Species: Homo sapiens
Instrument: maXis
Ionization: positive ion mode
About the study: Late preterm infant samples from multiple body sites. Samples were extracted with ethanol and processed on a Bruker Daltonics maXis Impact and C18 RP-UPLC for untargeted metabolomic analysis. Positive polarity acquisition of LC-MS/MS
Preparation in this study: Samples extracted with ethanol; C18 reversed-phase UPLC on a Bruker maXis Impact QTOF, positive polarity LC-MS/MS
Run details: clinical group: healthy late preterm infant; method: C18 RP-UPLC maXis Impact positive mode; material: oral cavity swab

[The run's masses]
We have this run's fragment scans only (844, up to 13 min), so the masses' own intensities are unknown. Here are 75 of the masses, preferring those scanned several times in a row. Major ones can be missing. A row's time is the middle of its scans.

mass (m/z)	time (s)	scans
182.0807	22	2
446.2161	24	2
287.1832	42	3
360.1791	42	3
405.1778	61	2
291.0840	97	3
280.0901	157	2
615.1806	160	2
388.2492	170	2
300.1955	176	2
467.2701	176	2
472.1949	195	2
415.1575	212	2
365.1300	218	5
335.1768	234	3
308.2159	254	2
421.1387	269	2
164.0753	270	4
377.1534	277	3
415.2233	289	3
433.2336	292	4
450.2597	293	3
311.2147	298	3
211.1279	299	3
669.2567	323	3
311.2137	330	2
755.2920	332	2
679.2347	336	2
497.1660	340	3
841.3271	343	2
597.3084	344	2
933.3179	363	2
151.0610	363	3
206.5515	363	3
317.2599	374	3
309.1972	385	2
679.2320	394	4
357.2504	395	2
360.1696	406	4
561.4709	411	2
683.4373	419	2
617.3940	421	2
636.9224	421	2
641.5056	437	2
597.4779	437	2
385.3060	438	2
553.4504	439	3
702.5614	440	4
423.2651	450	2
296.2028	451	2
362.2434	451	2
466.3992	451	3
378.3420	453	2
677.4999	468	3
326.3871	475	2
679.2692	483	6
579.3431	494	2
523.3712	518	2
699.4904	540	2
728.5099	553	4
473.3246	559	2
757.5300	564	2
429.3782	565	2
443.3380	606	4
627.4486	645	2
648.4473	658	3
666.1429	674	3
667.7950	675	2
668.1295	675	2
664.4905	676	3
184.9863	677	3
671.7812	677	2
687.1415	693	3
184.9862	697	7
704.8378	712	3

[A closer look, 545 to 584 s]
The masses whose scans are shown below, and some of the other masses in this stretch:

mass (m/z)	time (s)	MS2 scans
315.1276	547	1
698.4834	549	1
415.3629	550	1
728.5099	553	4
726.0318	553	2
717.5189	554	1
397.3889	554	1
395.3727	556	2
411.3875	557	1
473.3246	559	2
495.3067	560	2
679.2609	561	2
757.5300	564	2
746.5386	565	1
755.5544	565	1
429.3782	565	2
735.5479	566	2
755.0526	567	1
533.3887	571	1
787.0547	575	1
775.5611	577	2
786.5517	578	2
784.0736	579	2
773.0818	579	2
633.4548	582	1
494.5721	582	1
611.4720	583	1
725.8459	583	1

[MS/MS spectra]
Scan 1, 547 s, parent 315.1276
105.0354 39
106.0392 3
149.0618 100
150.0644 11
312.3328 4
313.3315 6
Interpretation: [M+H]+ of C18H18O5; probably Diethylene glycol dibenzoate, O=C(OCCOCCOC(=O)c1ccccc1)c1ccccc1 or a near isomer.
Fragment ions: m/z 149.0618 C9H9O2+ loss of C9H10O3; m/z 105.0354 C7H5O+
Structure candidates for C18H18O5 [M+H]+, most likely first: Diethylene glycol dibenzoate, O=C(OCCOCCOC(=O)c1ccccc1)c1ccccc1: 45%; not listed: 55%

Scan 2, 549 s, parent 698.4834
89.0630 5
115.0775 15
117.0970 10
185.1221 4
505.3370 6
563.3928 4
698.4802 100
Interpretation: Tentative composition C38H69NO8P+. This scan alone may not settle the call.

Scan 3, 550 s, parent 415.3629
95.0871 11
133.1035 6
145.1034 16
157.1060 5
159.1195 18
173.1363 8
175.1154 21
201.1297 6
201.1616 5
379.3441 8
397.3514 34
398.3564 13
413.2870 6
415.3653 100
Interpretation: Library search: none. Formula: undetermined. Losses from the precursor: H2O to 397.3514, 2 H2O to 379.3441. By mass alone: 95.0871 C7H11+.

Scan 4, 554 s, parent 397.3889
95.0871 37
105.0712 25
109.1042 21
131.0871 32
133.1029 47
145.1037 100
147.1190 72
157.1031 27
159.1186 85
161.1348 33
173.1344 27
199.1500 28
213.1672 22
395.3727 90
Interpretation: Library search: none. Formula: undetermined. By mass alone: 95.0871 C7H11+.

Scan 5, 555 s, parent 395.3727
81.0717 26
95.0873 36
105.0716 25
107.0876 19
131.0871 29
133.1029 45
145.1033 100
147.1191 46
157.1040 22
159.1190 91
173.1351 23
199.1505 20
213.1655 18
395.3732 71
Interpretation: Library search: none. Formula: undetermined. By mass alone: 107.0876 C8H11+, 95.0873 C7H11+, 81.0717 C6H9+.

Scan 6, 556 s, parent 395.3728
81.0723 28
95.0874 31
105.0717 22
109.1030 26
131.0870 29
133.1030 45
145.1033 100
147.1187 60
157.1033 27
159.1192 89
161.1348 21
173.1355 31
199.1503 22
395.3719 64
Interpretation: Tentative composition C29H47+. This scan alone may not settle the call.
Fragment ions: m/z 395.3719 C29H47+ (precursor); m/z 199.1503 C15H19+ loss of C14H28; m/z 157.1033 C12H13+; m/z 147.1187 C11H15+; m/z 145.1033 C11H13+; m/z 133.1030 C10H13+; m/z 131.0870 C10H11+; m/z 109.1030 C8H13+; m/z 105.0717 C8H9+; m/z 95.0874 C7H11+
Structure candidates, most likely first: Ikshusterol, CCC(CCC(C)C1CCC2C3C(O)C=C4CC(O)CCC4(C)C3CCC12C)C(C)C as [M+H-2H2O]+: 13%; Stigmast-4-ene-3,6-diol, CCC(CCC(C)C1CCC2C3CC(O)C4=CC(O)CCC4(C)C3CCC12C)C(C)C as [M+H-2H2O]+: 3%; CCC(CCC(C)C1CCC2C3C=CC4=CC=CCC4(C)C3CCC12C)C(C)C as [M+H]+: 3%; not listed: 81%

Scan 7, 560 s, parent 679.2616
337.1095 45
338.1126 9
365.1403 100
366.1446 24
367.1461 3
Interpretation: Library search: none. Ranked ion formulas (unconfirmed): C33H43O15+, score 0.42.

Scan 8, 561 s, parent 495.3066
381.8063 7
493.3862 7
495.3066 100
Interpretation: Composition C29H45NaO3P+; not identified further. This ion alone may not settle the call.

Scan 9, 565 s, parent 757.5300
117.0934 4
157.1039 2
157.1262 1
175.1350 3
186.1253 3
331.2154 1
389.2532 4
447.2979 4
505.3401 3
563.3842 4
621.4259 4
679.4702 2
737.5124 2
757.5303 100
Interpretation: Tentative composition C42H75N2NaO6P+. This ion alone may not settle the call.
Fragment ions: m/z 757.5303 C42H75N2NaO6P+ (precursor); m/z 186.1253 C11H17NNa+

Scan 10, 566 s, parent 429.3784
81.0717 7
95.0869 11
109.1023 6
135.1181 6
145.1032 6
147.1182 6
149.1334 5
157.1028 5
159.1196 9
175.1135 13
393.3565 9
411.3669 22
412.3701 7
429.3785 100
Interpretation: Tentatively CCC(CCC(C)C1CCC2C3C(=O)C=C4CC(O)CCC4(C)C3CCC12C)C(C)C or a related isomer (C29H48O2, [M+H]+). Likely class: Steroids and steroid derivatives.
Fragment ions: m/z 429.3785 C29H49O2+ (precursor); m/z 411.3669 C29H47O+ loss of H2O; m/z 393.3565 C29H45+ loss of 2 H2O; m/z 175.1135 C12H15O+; m/z 157.1028 C12H13+; m/z 149.1334 C11H17+; m/z 147.1182 C11H15+; m/z 145.1032 C11H13+; m/z 135.1181 C10H15+; m/z 109.1023 C8H13+; m/z 95.0869 C7H11+; m/z 81.0717 C6H9+
Structure candidates for C29H48O2 [M+H]+, most likely first: CCC(CCC(C)C1CCC2C3C(=O)C=C4CC(O)CCC4(C)C3CCC12C)C(C)C: 24%; 6alpha-hydroxystigmast-4-en-3-one, CCC(CCC(C)C1CCC2C3CC(O)C4=CC(=O)CCC4(C)C3CCC12C)C(C)C: 10%; CCC(CCC(C)C1CCC2C3C(C=O)=C4CC(O)CCC4(C)C3CCC12C)C(C)C: 5%; not listed: 61%

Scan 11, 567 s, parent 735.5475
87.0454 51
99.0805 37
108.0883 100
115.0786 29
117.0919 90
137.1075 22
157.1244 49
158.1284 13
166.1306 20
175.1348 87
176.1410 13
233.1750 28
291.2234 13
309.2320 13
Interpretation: Tentative composition C42H76N2O6P+. This scan alone may not settle the call.
Fragment ions: m/z 157.1244 C9H17O2+; m/z 117.0919 C6H13O2+; m/z 99.0805 C6H11O+; m/z 87.0454 C4H7O2+

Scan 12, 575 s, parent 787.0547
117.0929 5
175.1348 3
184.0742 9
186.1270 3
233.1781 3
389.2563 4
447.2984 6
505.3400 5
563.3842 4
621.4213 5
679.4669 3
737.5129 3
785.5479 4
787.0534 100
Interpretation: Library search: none. Formula: undetermined. By mass alone: 117.0929 C6H13O2+.

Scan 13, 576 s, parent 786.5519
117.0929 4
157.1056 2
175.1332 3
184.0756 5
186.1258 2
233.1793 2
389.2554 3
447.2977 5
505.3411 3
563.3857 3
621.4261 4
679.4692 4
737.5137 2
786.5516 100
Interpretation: Tentative composition C44H78NNaO7P+. This ion alone may not settle the call.
Fragment ions: m/z 786.5516 C44H78NNaO7P+ (precursor); m/z 186.1258 C11H17NNa+; m/z 175.1332 C9H19O3+; m/z 117.0929 C6H13O2+

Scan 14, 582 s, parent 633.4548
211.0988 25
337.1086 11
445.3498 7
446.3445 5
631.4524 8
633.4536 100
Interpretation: Likely formula C39H62O5 ([M+Na]+, ion C39H62NaO5+). This ion alone may not settle the call.
Fragment ions: m/z 633.4536 C39H62NaO5+ (precursor); m/z 211.0988 C11H15O4+

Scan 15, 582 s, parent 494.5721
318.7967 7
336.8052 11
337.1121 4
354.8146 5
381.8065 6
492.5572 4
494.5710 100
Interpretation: Likely inorganic or metal-containing ion.

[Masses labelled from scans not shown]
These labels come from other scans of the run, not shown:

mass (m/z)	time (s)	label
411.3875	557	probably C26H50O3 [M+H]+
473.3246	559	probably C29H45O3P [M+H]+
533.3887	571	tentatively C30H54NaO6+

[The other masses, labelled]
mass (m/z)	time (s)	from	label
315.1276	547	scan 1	likely Diethylene glycol dibenzoate or an isomer, C18H18O5 [M+H]+, usually a lab contaminant
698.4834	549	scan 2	tentatively C38H69NO8P+
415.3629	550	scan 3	unassigned
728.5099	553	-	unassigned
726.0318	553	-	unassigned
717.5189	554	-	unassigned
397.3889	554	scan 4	unassigned
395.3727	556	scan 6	tentatively C29H47+
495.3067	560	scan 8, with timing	probably [M+Na]+ of the molecule that gives 473.3246 (C29H45O3P)
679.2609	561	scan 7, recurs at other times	unassigned (perhaps background, or a peak's tail)
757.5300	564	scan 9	tentatively C42H75N2NaO6P+
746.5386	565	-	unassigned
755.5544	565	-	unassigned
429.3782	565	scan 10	tentatively CCC(CCC(C)C1CCC2C3C(=O)C=C4CC(O)CCC4(C)C3CCC12C)C(C)C or an isomer, C29H48O2 [M+H]+
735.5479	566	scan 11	tentatively C42H76N2O6P+
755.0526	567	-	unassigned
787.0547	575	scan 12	unassigned
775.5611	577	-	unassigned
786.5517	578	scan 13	tentatively C44H78NNaO7P+
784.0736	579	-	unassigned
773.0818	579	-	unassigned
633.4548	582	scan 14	probably C39H62O5 [M+Na]+
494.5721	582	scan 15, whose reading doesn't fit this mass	unassigned
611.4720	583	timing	probably [M+H]+ of the molecule that gives 633.4548 (C39H62O5)
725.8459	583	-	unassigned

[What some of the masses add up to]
- At 559 s, 2 masses probably come from one molecule, C29H45O3P: 473.3246 [M+H]+ and 495.3067 [M+Na]+.
- At 582 s, 2 masses probably come from one molecule, C39H62O5: 633.4548 [M+Na]+ and 611.4720 [M+H]+.